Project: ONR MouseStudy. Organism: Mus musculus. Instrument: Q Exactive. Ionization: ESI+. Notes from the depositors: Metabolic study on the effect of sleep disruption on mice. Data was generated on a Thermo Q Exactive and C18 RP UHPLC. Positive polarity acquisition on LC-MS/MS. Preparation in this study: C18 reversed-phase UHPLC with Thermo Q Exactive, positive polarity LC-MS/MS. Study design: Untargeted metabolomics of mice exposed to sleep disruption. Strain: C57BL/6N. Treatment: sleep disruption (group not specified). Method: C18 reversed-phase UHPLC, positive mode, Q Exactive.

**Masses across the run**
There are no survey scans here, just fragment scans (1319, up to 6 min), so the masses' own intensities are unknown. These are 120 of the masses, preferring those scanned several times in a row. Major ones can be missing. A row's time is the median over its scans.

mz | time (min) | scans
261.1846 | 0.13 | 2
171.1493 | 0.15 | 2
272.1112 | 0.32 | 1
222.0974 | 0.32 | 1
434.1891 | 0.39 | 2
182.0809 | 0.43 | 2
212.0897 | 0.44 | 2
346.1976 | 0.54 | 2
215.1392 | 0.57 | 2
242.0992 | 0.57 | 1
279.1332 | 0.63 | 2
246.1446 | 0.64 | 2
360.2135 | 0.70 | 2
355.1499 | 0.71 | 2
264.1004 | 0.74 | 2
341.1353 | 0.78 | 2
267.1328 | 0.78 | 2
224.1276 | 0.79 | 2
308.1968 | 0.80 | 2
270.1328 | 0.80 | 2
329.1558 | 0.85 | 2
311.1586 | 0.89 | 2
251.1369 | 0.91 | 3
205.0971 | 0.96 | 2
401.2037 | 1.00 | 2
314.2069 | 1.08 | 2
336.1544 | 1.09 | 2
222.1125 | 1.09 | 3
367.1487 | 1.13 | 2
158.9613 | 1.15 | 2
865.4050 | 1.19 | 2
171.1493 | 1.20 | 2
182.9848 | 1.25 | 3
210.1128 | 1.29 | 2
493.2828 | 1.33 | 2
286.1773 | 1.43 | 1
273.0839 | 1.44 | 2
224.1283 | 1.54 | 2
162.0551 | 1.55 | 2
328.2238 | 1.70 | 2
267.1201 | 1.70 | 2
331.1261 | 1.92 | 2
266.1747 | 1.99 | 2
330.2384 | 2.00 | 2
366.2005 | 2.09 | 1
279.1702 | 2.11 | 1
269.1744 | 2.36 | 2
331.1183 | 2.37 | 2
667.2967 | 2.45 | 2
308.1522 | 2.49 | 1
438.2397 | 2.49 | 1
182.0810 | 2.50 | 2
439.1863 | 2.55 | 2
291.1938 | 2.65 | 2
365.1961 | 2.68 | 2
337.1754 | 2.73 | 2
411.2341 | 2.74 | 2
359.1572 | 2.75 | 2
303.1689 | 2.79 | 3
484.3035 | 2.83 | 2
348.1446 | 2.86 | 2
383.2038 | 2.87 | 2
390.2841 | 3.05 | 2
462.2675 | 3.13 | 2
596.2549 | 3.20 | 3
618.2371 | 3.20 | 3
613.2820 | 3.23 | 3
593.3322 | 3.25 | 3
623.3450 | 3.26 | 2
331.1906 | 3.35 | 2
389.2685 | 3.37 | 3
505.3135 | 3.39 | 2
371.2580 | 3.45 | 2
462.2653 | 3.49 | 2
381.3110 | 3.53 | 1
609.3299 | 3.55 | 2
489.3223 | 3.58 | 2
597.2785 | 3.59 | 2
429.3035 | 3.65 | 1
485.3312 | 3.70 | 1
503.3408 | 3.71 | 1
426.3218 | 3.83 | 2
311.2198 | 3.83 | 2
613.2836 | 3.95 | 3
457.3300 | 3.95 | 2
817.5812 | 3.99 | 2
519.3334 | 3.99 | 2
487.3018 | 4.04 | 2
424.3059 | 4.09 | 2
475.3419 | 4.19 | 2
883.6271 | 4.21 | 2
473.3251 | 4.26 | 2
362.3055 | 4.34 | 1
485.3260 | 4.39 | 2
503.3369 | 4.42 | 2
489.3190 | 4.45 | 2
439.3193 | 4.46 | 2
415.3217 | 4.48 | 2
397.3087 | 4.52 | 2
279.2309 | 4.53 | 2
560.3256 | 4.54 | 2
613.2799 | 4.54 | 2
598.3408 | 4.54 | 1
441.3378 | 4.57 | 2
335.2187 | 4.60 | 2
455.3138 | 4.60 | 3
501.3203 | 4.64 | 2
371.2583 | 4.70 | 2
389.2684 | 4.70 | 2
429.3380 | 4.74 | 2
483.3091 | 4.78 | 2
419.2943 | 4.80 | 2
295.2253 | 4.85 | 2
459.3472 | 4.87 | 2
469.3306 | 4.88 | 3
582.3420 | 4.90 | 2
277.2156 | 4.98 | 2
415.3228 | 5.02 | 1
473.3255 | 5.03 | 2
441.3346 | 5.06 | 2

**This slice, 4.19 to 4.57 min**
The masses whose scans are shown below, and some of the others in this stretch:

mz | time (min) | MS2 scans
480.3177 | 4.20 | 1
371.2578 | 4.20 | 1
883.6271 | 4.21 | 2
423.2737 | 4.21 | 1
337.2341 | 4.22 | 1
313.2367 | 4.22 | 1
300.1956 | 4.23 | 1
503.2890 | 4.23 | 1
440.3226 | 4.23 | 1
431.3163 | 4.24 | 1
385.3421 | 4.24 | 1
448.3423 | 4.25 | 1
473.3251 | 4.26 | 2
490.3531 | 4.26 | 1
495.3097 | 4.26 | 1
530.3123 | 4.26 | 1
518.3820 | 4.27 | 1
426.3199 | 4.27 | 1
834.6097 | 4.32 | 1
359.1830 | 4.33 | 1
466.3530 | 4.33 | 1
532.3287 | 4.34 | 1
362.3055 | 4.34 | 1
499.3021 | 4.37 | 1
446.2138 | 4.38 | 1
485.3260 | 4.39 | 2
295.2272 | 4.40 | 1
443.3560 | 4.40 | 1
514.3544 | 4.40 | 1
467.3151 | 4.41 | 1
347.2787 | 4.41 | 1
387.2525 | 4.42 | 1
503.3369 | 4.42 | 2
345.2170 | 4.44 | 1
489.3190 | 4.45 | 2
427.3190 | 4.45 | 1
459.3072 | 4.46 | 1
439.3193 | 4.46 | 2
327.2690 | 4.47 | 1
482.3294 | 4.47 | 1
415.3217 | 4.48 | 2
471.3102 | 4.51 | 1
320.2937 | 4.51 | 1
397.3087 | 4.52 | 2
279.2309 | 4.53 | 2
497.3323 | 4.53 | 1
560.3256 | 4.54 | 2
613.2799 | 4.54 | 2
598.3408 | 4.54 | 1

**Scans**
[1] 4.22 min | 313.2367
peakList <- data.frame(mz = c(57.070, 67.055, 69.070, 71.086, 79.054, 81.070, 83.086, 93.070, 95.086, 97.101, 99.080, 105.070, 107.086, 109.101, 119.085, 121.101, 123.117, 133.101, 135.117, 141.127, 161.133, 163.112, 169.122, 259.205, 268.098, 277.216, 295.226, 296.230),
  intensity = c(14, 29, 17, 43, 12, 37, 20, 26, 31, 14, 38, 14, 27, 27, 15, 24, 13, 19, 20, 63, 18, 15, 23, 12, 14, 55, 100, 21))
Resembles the [M+H-H2O]+ spectrum of 8-hydroxy-8-(3-octyloxiran-2-yl)octanoic acid (CCCCCCCCC1OC1C(O)CCCCCCC(=O)O, m/z 297.2424); the precursor differs by +O. That gives C18H33O4+. Reads as an extra oxygen (hydroxylated or oxidized form). Treat the relationship as a lead only.
Annotated peaks:
  57.070 C4H9+
  67.055 C5H7+
  69.070 C5H9+
  71.086 C5H11+
  79.054 C6H7+
  81.070 C6H9+
  83.086 C6H11+
  93.070 C7H9+
  95.086 C7H11+
  97.101 C7H13+
  99.080 C6H11O+
  105.070 C8H9+
  107.086 C8H11+
  109.101 C8H13+
  119.085 C9H11+
  123.117 C9H15+ (C9H18O4 lost)
  135.117 C10H15+ (C8H18O4 lost)
  141.127 C9H17O+ (C9H16O3 lost)
  161.133 C12H17+
  163.112 C11H15O+
  259.205 C18H27O+ (3 H2O lost)
  277.216 C18H29O2+ (2 H2O lost)
  295.226 C18H31O3+ (H2O lost)

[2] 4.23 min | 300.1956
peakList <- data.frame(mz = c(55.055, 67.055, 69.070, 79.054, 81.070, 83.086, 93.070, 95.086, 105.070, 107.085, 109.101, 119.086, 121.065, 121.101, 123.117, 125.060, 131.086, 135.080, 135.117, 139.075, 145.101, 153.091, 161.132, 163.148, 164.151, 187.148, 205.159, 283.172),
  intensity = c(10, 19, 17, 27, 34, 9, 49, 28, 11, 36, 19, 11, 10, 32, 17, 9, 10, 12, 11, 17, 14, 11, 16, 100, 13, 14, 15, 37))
Best ion formula, uncertain: C19H26NO2+.
Annotated peaks:
  55.055 C4H7+
  67.055 C5H7+
  69.070 C5H9+
  79.054 C6H7+
  81.070 C6H9+
  83.086 C6H11+
  93.070 C7H9+
  95.086 C7H11+
  105.070 C8H9+ (C11H17NO2 lost)
  107.085 C8H11+ (C11H15NO2 lost)
  109.101 C8H13+ (C11H13NO2 lost)
  119.086 C9H11+ (C10H15NO2 lost)
  121.065 C8H9O+ (C11H17NO lost)
  123.117 C9H15+ (C10H11NO2 lost)
  125.060 C7H9O2+ (C12H17N lost)
  131.086 C10H11+ (C9H15NO2 lost)
  135.080 C9H11O+ (C10H15NO lost)
  135.117 C10H15+ (C9H11NO2 lost)
  139.075 C8H11O2+ (C11H15N lost)
  145.101 C11H13+ (C8H13NO2 lost)
  153.091 C9H13O2+ (C10H13N lost)
  161.132 C12H17+ (C7H9NO2 lost)
  163.148 C12H19+ (C7H7NO2 lost)
  187.148 C14H19+ (C5H7NO2 lost)
  205.159 C14H21O+ (C5H5NO lost)

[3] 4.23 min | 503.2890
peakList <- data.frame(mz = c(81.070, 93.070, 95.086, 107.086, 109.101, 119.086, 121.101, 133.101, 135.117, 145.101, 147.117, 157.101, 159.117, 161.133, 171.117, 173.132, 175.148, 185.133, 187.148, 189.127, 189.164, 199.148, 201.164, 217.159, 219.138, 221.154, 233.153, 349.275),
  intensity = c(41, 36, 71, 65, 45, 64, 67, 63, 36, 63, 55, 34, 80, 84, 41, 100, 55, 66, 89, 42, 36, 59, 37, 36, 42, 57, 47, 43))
Candidate ion formulas, none certain: C31H39N2O4+ 0.13. By mass alone: 173.132 C13H17+, 171.117 C13H15+, 161.133 C12H17+, 159.117 C12H15+, 157.101 C12H13+, 147.117 C11H15+, 145.101 C11H13+, 135.117 C10H15+, 119.086 C9H11+, 109.101 C8H13+, 107.086 C8H11+, 95.086 C7H11+, 93.070 C7H9+, 81.070 C6H9+.

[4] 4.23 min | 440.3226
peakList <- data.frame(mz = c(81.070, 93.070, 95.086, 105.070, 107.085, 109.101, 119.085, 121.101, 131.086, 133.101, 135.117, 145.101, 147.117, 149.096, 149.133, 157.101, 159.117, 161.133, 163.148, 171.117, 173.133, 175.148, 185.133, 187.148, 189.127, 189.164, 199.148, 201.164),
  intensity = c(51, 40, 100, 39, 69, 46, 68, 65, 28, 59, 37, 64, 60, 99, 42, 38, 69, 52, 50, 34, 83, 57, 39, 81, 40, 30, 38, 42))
Best ion formula, uncertain: C29H43O3+. The selected precursor is its M+1 isotope peak.

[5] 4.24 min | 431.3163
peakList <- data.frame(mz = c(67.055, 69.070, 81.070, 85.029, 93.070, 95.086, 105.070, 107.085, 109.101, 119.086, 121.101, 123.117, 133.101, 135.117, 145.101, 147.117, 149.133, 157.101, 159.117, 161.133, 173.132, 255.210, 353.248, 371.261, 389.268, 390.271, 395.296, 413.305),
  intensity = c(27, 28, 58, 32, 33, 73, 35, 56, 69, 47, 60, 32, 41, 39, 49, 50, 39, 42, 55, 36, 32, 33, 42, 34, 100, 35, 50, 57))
Composition C27H43O4+; not identified further. This scan alone may not settle the call.
Annotated peaks:
  67.055 C5H7+
  69.070 C5H9+
  81.070 C6H9+
  85.029 C4H5O2+
  93.070 C7H9+
  95.086 C7H11+
  105.070 C8H9+
  107.085 C8H11+
  109.101 C8H13+
  119.086 C9H11+
  123.117 C9H15+
  135.117 C10H15+
  145.101 C11H13+
  147.117 C11H15+
  149.133 C11H17+
  157.101 C12H13+
  159.117 C12H15+
  161.133 C12H17+
  173.132 C13H17+
  255.210 C19H27+ (C8H16O4 lost)
  353.248 C24H33O2+
  389.268 C24H37O4+ (C3H6 lost)
  395.296 C27H39O2+ (2 H2O lost)
  413.305 C27H41O3+ (H2O lost)

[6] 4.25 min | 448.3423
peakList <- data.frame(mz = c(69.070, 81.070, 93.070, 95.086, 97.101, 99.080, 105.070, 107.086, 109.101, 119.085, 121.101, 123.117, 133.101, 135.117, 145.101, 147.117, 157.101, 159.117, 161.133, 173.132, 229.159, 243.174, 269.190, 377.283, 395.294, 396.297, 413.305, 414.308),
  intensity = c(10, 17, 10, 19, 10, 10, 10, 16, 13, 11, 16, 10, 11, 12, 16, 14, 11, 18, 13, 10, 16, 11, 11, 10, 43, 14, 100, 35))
Tentatively CC(CCCC(C)C1CCC2C3C(O)CC4=CC(=O)CCC4(C)C3CCC12C)C(=O)O or a related isomer (C27H42O4, [M+NH4]+). Likely class: Steroids and steroid derivatives.
Annotated peaks:
  69.070 C5H9+
  81.070 C6H9+
  93.070 C7H9+
  95.086 C7H11+
  97.101 C7H13+
  99.080 C6H11O+
  105.070 C8H9+
  107.086 C8H11+
  109.101 C8H13+
  119.085 C9H11+
  123.117 C9H15+
  135.117 C10H15+
  145.101 C11H13+
  147.117 C11H15+
  157.101 C12H13+
  159.117 C12H15+
  161.133 C12H17+
  173.132 C13H17+
  229.159 C16H21O+
  243.174 C17H23O+
  377.283 C27H37O+
  395.294 C27H39O2+ (2 H2O + NH3 lost)
  413.305 C27H41O3+ (H2O + NH3 lost)
Possible structures for C27H42O4 [M+NH4]+ (probability):
  CC(CCCC(C)C1CCC2C3C(O)CC4=CC(=O)CCC4(C)C3CCC12C)C(=O)O: 0.28
  other: 0.72

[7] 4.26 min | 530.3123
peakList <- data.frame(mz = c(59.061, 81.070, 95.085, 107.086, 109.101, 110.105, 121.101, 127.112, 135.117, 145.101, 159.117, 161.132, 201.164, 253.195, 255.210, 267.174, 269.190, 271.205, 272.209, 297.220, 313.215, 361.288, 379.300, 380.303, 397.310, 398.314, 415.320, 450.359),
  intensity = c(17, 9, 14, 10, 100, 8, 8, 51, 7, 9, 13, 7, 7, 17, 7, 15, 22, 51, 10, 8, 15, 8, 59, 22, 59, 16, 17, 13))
By mass alone: 161.132 C12H17+, 159.117 C12H15+, 145.101 C11H13+, 135.117 C10H15+, 109.101 C8H13+, 107.086 C8H11+, 95.085 C7H11+, 81.070 C6H9+, 59.061 C2H7N2+.

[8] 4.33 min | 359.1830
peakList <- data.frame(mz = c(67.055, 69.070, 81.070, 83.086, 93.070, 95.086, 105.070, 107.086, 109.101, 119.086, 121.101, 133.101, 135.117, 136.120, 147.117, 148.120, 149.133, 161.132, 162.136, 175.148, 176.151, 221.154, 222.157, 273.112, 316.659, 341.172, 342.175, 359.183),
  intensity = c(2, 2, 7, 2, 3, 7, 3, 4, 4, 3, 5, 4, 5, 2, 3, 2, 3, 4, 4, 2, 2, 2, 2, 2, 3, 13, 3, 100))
Likely formula C19H28O5 ([M+Na]+, ion C19H28NaO5+).
Annotated peaks:
  67.055 C5H7+
  69.070 C5H9+
  81.070 C6H9+
  83.086 C6H11+
  93.070 C7H9+
  95.086 C7H11+
  105.070 C8H9+
  107.086 C8H11+
  109.101 C8H13+
  119.086 C9H11+
  135.117 C10H15+
  147.117 C11H15+
  149.133 C11H17+
  161.132 C12H17+ (C7H11NaO5 lost)
  175.148 C13H19+ (C6H9NaO5 lost)
  221.154 C14H21O2+ (C5H7NaO3 lost)
  341.172 C19H26NaO4+ (H2O lost)
  359.183 C19H28NaO5+ precursor

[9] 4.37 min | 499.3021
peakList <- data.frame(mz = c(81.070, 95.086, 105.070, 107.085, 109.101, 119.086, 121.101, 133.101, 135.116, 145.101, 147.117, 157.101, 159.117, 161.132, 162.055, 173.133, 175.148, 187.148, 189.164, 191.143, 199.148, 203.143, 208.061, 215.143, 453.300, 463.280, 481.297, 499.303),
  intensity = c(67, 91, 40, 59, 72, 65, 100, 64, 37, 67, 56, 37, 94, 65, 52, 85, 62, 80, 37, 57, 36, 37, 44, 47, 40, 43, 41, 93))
Composition C30H43O6+; not identified further. Likely class: Prenol lipids.
Annotated peaks:
  81.070 C6H9+
  95.086 C7H11+
  105.070 C8H9+
  107.085 C8H11+
  109.101 C8H13+
  119.086 C9H11+
  135.116 C10H15+
  145.101 C11H13+
  147.117 C11H15+
  157.101 C12H13+
  159.117 C12H15+
  161.132 C12H17+
  173.133 C13H17+
  175.148 C13H19+
  187.148 C14H19+
  189.164 C14H21+
  191.143 C13H19O+
  199.148 C15H19+
  203.143 C14H19O+
  215.143 C15H19O+
  453.300 C29H41O4+ (CH2O2 lost)
  481.297 C30H41O5+ (H2O lost)
  499.303 C30H43O6+ precursor

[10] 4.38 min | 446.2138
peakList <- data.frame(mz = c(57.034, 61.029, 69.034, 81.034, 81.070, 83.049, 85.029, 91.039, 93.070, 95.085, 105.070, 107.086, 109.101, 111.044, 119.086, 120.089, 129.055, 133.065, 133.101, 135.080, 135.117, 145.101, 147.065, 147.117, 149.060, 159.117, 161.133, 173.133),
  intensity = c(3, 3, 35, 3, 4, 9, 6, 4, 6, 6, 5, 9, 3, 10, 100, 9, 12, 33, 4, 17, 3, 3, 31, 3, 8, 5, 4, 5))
Formula only (level 4): C23H29N5O3, [M+Na]+.
Annotated peaks:
  69.034 C4H5O+
  81.070 C6H9+
  83.049 C5H7O+
  85.029 C4H5O2+
  93.070 C7H9+
  95.085 C7H11+
  105.070 C8H9+
  107.086 C8H11+
  111.044 C6H7O2+
  119.086 C9H11+
  129.055 C6H9O3+
  133.065 C9H9O+
  135.080 C9H11O+
  149.060 C9H9O2+
  159.117 C12H15+
  161.133 C12H17+
  173.133 C13H17+

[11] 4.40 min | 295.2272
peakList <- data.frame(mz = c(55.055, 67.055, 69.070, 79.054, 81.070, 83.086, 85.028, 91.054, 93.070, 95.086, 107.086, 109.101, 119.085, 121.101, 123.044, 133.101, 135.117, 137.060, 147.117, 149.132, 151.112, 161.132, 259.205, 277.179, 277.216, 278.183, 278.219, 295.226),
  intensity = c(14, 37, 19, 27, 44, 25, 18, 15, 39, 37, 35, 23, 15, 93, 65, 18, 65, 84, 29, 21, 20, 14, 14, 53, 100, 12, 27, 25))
Composition C18H31O3+; not identified further.
Annotated peaks:
  55.055 C4H7+
  67.055 C5H7+
  69.070 C5H9+
  79.054 C6H7+
  81.070 C6H9+
  83.086 C6H11+
  85.028 C4H5O2+
  91.054 C7H7+
  93.070 C7H9+
  95.086 C7H11+
  107.086 C8H11+ (C10H20O3 lost)
  109.101 C8H13+ (C10H18O3 lost)
  119.085 C9H11+ (C9H20O3 lost)
  123.044 C7H7O2+ (C11H24O lost)
  135.117 C10H15+ (C8H16O3 lost)
  137.060 C8H9O2+ (C10H22O lost)
  147.117 C11H15+ (C7H16O3 lost)
  149.132 C11H17+ (C7H14O3 lost)
  151.112 C10H15O+ (C8H16O2 lost)
  161.132 C12H17+ (C6H14O3 lost)
  259.205 C18H27O+ (2 H2O lost)
  277.216 C18H29O2+ (H2O lost)
  295.226 C18H31O3+ precursor

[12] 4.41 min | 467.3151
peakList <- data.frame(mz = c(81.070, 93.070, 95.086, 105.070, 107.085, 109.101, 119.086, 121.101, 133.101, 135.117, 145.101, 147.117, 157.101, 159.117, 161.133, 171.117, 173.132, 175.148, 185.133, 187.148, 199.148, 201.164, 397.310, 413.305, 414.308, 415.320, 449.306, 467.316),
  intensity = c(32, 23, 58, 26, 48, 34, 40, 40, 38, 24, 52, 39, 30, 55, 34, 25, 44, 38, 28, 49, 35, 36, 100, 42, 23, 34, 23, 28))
Level 3: related to the [M+H-H2O]+ ion of Asiatic Acid, CC1CCC2(C(=O)O)CCC3(C)C(=CCC4C5(C)CC(O)C(O)C(C)(CO)C5CCC43C)C2C1C, with -H4 (-4.0313 Da). Ion formula C30H43O4+. The formula is firmer than the structure.
Annotated peaks:
  81.070 C6H9+
  93.070 C7H9+
  95.086 C7H11+
  105.070 C8H9+
  107.085 C8H11+
  109.101 C8H13+
  119.086 C9H11+
  135.117 C10H15+
  145.101 C11H13+
  147.117 C11H15+
  157.101 C12H13+
  159.117 C12H15+
  161.133 C12H17+
  171.117 C13H15+
  173.132 C13H17+
  175.148 C13H19+
  185.133 C14H17+
  187.148 C14H19+
  199.148 C15H19+
  201.164 C15H21+
  449.306 C30H41O3+ (H2O lost)
  467.316 C30H43O4+ precursor

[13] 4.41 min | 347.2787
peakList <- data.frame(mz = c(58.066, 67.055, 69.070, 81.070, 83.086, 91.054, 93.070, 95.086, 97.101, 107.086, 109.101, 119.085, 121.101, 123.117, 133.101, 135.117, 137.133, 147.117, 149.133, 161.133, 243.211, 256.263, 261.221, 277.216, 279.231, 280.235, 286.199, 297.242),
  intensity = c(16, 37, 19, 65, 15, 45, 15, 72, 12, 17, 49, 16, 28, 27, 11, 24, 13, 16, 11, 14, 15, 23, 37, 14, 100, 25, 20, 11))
Likely formula C19H38O5 ([M+H]+, ion C19H39O5+). Likely class: Fatty Acyls.
Annotated peaks:
  67.055 C5H7+
  69.070 C5H9+
  81.070 C6H9+
  83.086 C6H11+
  91.054 C7H7+
  93.070 C7H9+
  95.086 C7H11+
  97.101 C7H13+
  107.086 C8H11+
  109.101 C8H13+
  119.085 C9H11+
  123.117 C9H15+
  135.117 C10H15+
  137.133 C10H17+
  147.117 C11H15+
  149.133 C11H17+
  161.133 C12H17+
  243.211 C18H27+
  261.221 C18H29O+
  277.216 C18H29O2+
  279.231 C18H31O2+
  297.242 C18H33O3+
Possible structures for C19H38O5 [M+H]+ (probability):
  methyl 9,10,18-trihydroxyoctadecanoate, COC(=O)CCCCCCCC(O)C(O)CCCCCCCCO: 0.04
  9,18-dihydroxy-10-methoxyoctadecanoic acid, COC(CCCCCCCCO)C(O)CCCCCCCC(=O)O: 0.04
  10,18-dihydroxy-9-methoxyoctadecanoic acid, COC(CCCCCCCC(=O)O)C(O)CCCCCCCCO: 0.04
  other: 0.88

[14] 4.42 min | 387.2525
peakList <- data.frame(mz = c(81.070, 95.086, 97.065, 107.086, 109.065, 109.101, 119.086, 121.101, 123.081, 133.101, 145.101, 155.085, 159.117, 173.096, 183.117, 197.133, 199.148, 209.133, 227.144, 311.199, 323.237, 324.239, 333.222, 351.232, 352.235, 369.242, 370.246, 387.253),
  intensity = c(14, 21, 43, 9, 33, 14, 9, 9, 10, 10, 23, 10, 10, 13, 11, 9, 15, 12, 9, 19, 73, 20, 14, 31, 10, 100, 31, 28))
Composition C24H35O4+; not identified further. Likely class: Steroids and steroid derivatives.
Annotated peaks:
  81.070 C6H9+
  95.086 C7H11+
  97.065 C6H9O+
  107.086 C8H11+
  109.065 C7H9O+
  109.101 C8H13+
  119.086 C9H11+
  123.081 C8H11O+
  145.101 C11H13+
  155.085 C12H11+
  159.117 C12H15+
  173.096 C12H13O+
  183.117 C14H15+
  197.133 C15H17+ (C9H18O4 lost)
  199.148 C15H19+ (C9H16O4 lost)
  209.133 C16H17+ (C8H18O4 lost)
  227.144 C16H19O+ (C8H16O3 lost)
  311.199 C21H27O2+ (C3H8O2 lost)
  323.237 C23H31O+ (CH2O2 + H2O lost)
  333.222 C24H29O+ (3 H2O lost)
  351.232 C24H31O2+ (2 H2O lost)
  369.242 C24H33O3+ (H2O lost)
  387.253 C24H35O4+ precursor

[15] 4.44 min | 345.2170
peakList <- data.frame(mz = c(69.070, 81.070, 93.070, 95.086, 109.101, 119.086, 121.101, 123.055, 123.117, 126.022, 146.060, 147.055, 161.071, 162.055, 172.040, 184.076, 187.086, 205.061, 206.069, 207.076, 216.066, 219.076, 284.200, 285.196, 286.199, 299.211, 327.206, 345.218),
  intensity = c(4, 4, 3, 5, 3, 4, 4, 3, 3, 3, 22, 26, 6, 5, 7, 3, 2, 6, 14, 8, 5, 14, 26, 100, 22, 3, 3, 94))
Likely formula C20H28N2O3 ([M+H]+, ion C20H29N2O3+).
Annotated peaks:
  81.070 C6H9+
  95.086 C7H11+
  146.060 C9H8NO+ (C11H21NO2 lost)
  147.055 C8H7N2O+ (C12H22O2 lost)
  161.071 C9H9N2O+ (C11H20O2 lost)
  162.055 C9H8NO2+ (C11H21NO lost)
  172.040 C10H6NO2+ (C10H23NO lost)
  205.061 C10H9N2O3+ (C10H20 lost)
  206.069 C10H10N2O3+•
  207.076 C10H11N2O3+ (C10H18 lost)
  216.066 C12H10NO3+ (C8H19N lost)
  219.076 C11H11N2O3+ (C9H18 lost)
  284.200 C19H26NO+ (CH3NO2 lost)
  285.196 C18H25N2O+ (C2H4O2 lost)
  345.218 C20H29N2O3+ precursor

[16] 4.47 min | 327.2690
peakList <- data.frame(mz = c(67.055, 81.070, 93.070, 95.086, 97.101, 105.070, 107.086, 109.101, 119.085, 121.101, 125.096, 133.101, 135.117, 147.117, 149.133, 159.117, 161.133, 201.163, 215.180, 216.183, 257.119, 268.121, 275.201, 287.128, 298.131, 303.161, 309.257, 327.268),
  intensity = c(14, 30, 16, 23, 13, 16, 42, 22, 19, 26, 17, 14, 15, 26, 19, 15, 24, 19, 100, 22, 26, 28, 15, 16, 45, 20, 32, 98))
Composition C23H35O+; not identified further.
Annotated peaks:
  67.055 C5H7+
  81.070 C6H9+
  93.070 C7H9+
  95.086 C7H11+
  97.101 C7H13+
  105.070 C8H9+
  107.086 C8H11+
  109.101 C8H13+
  119.085 C9H11+
  125.096 C8H13O+
  135.117 C10H15+ (C13H20O lost)
  147.117 C11H15+ (C12H20O lost)
  149.133 C11H17+ (C12H18O lost)
  159.117 C12H15+ (C11H20O lost)
  161.133 C12H17+ (C11H18O lost)
  201.163 C15H21+ (C8H14O lost)
  215.180 C16H23+ (C7H12O lost)
  309.257 C23H33+ (H2O lost)
  327.268 C23H35O+ precursor

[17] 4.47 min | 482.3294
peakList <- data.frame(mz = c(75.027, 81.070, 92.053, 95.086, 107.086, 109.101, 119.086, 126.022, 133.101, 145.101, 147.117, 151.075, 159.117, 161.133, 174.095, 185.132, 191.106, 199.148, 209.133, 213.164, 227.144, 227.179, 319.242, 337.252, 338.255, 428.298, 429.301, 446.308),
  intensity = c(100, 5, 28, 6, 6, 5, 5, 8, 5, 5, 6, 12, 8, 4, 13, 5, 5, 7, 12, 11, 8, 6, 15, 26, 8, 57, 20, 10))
Likely formula C27H47NO4S ([M+H]+, ion C27H48NO4S+). Likely class: Steroids and steroid derivatives.
Annotated peaks:
  75.027 C3H7S+
  81.070 C6H9+
  92.053 C3H10NS+
  95.086 C7H11+
  107.086 C8H11+
  109.101 C8H13+
  119.086 C9H11+
  126.022 C2H8NO3S+
  145.101 C11H13+
  147.117 C11H15+
  151.075 C9H11O2+
  159.117 C12H15+
  161.133 C12H17+
  174.095 C8H16NOS+
  185.132 C14H17+
  191.106 C12H15O2+
  199.148 C15H19+
  209.133 C16H17+
  213.164 C16H21+
  227.144 C16H19O+
  227.179 C17H23+
  319.242 C24H31+
  337.252 C24H33O+
  428.298 C27H42NOS+ (3 H2O lost)
  446.308 C27H44NO2S+ (2 H2O lost)
Possible structures for C27H47NO4S [M+H]+ (probability):
  CSCCNC(=O)CCC(C)C1CCC2C3C(O)CC4CC(O)CCC4(C)C3CC(O)C12C: 0.45
  CSCCNC(=O)CCC(C)C1CCC2C3C(O)C(O)C4CC(O)CCC4(C)C3CCC12C: 0.14
  CSCCNC(=O)CCC(C)C1C(O)CC2C3C(O)CC4CC(O)CCC4(C)C3CCC21C (in silico): 0.03
  other: 0.38

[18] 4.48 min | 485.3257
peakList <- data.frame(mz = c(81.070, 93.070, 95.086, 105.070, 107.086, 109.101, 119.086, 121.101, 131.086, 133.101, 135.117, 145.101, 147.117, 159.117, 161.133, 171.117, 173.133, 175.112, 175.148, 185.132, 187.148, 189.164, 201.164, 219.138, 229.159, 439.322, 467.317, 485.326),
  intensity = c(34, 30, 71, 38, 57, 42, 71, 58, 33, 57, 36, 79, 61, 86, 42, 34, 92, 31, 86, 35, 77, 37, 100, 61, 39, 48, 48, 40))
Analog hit: ilexgeninA | CC1CCC2(C(=O)O)CCC3(C)C(=CCC4C5(C)CCC(O)C(C)(C(=O)O)C5CCC43C)C2C1(C)O | [M+H]+ | delta -18.0106 | -H2O. That gives C30H45O5+. Suggests water lost: an anhydro form, or an in-source dehydration ion of the same compound. The formula is firmer than the structure.
Annotated peaks:
  81.070 C6H9+
  93.070 C7H9+
  95.086 C7H11+
  105.070 C8H9+
  107.086 C8H11+
  109.101 C8H13+
  119.086 C9H11+
  131.086 C10H11+
  135.117 C10H15+
  145.101 C11H13+
  147.117 C11H15+
  159.117 C12H15+
  161.133 C12H17+
  171.117 C13H15+
  173.133 C13H17+
  175.112 C12H15O+
  175.148 C13H19+
  185.132 C14H17+
  187.148 C14H19+
  189.164 C14H21+
  201.164 C15H21+
  219.138 C14H19O2+
  229.159 C16H21O+
  439.322 C29H43O3+ (CH2O2 lost)
  467.317 C30H43O4+ (H2O lost)
  485.326 C30H45O5+ precursor

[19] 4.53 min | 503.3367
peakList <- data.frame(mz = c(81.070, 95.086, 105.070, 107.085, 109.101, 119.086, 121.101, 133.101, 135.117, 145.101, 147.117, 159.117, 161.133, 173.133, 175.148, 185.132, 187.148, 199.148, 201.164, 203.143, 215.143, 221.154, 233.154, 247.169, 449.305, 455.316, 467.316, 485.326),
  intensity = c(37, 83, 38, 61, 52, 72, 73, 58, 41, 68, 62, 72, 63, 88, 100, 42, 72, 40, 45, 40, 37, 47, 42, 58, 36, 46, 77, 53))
[M+H]+ of C30H46O6. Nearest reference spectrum ilexgeninA, C12CCC3(C)C(CC=C4C5C(C(=O)O)(CCC(C)C5(C)O)CCC43C)C1(C)CCC(O)C2(C)C(=O)O; the fit is partial, so an isomer is as likely. Class: Lipids and lipid-like molecules / Prenol lipids.
Annotated peaks:
  81.070 C6H9+
  95.086 C7H11+
  105.070 C8H9+
  107.085 C8H11+
  109.101 C8H13+
  119.086 C9H11+
  135.117 C10H15+
  145.101 C11H13+
  147.117 C11H15+
  159.117 C12H15+
  161.133 C12H17+
  173.133 C13H17+
  175.148 C13H19+
  185.132 C14H17+
  187.148 C14H19+
  199.148 C15H19+
  201.164 C15H21+
  221.154 C14H21O2+
  247.169 C16H23O2+
  467.316 C30H43O4+ (2 H2O lost)
  485.326 C30H45O5+ (H2O lost)

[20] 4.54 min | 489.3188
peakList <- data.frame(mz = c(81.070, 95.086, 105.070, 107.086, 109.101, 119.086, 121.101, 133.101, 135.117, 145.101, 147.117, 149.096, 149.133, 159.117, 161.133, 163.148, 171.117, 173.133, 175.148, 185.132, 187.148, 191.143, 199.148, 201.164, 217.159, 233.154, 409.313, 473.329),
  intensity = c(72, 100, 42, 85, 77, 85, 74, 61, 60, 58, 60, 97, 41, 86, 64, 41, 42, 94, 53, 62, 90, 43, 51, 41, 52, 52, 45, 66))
Composition C29H45O6+; not identified further. This ion alone may not settle the call.
Annotated peaks:
  81.070 C6H9+
  95.086 C7H11+
  105.070 C8H9+
  107.086 C8H11+
  109.101 C8H13+
  119.086 C9H11+
  135.117 C10H15+
  145.101 C11H13+
  147.117 C11H15+
  149.096 C10H13O+
  149.133 C11H17+
  159.117 C12H15+
  161.133 C12H17+
  163.148 C12H19+
  171.117 C13H15+
  173.133 C13H17+
  175.148 C13H19+
  185.132 C14H17+
  187.148 C14H19+
  191.143 C13H19O+
  199.148 C15H19+
  201.164 C15H21+
  217.159 C15H21O+
  233.154 C15H21O2+

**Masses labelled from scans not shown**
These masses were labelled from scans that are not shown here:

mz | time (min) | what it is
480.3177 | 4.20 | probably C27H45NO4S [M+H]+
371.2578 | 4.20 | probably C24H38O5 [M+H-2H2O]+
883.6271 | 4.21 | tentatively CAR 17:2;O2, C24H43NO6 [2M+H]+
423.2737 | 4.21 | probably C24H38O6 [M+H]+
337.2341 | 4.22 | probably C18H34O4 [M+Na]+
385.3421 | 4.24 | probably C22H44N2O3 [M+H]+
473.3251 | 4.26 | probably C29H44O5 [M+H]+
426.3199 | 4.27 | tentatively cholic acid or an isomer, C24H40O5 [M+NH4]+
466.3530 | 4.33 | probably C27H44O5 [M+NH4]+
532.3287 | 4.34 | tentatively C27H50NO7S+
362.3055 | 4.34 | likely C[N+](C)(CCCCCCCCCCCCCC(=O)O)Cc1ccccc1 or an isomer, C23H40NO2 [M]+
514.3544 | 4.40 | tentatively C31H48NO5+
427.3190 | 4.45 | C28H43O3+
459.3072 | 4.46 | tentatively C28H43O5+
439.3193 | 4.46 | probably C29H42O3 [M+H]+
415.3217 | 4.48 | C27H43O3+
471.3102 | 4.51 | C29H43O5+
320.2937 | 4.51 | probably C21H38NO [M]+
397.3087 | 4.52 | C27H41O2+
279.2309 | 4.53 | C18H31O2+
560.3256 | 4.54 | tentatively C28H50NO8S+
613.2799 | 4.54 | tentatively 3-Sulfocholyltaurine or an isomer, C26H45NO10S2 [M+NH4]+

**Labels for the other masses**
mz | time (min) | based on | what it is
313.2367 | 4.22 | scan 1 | C18H33O4+
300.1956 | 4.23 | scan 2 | tentatively C19H26NO2+
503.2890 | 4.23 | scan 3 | unlabelled
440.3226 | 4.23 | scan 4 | perhaps an isotope peak of C29H43O3+
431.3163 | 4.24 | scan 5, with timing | probably [M+H]+ of the molecule that gives 448.3423 (C27H42O4)
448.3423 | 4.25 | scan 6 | tentatively CC(CCCC(C)C1CCC2C3C(O)CC4=CC(=O)CCC4(C)C3CCC12C)C(=O)O or an isomer, C27H42O4 [M+NH4]+
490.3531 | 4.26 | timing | probably [M+NH4]+ of the molecule that gives 473.3251 (C29H44O5)
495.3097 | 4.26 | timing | probably [M+Na]+ of the molecule that gives 473.3251 (C29H44O5)
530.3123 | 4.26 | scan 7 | unlabelled
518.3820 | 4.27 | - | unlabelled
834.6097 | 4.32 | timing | probably [2M+NH4]+ of the molecule that gives 426.3199 (tentatively cholic acid or an isomer)
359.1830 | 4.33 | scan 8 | probably C19H28O5 [M+Na]+
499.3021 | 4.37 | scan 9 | C30H43O6+
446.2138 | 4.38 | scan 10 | probably C23H29N5O3 [M+Na]+
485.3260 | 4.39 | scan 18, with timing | probably [M+H-H2O]+ of the molecule that gives 503.3369 (tentatively ilexgeninA or an isomer)
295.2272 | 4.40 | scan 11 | C18H31O3+
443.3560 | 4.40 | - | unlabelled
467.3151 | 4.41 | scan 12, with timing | probably [M+H-2H2O]+ of the molecule that gives 503.3369 (tentatively ilexgeninA or an isomer)
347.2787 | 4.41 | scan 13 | probably C19H38O5 [M+H]+
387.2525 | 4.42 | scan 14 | C24H35O4+
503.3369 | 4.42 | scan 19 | tentatively ilexgeninA or an isomer, C30H46O6 [M+H]+
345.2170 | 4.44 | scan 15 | probably C20H28N2O3 [M+H]+
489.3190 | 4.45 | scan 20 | probably C29H45O6+
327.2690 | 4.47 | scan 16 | C23H35O+
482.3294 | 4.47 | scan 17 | probably C27H47NO4S [M+H]+
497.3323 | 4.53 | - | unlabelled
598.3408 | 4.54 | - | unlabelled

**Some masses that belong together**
- At 4.25 min, 2 masses probably come from one molecule, tentatively CC(CCCC(C)C1CCC2C3C(O)CC4=CC(=O)CCC4(C)C3CCC12C)C(=O)O or an isomer (C27H42O4): 448.3423 [M+NH4]+ and 431.3163 [M+H]+.
- At 4.26 min, 3 masses probably come from one molecule, C29H44O5: 473.3251 [M+H]+, 495.3097 [M+Na]+ and 490.3531 [M+NH4]+.
- At 4.27 min, 2 masses probably come from one molecule, tentatively cholic acid or an isomer (C24H40O5): 426.3199 [M+NH4]+ and 834.6097 [2M+NH4]+.
- At 4.42 min, 3 masses probably come from one molecule, tentatively ilexgeninA or an isomer (C30H46O6): 503.3369 [M+H]+, 485.3260 [M+H-H2O]+ and 467.3151 [M+H-2H2O]+.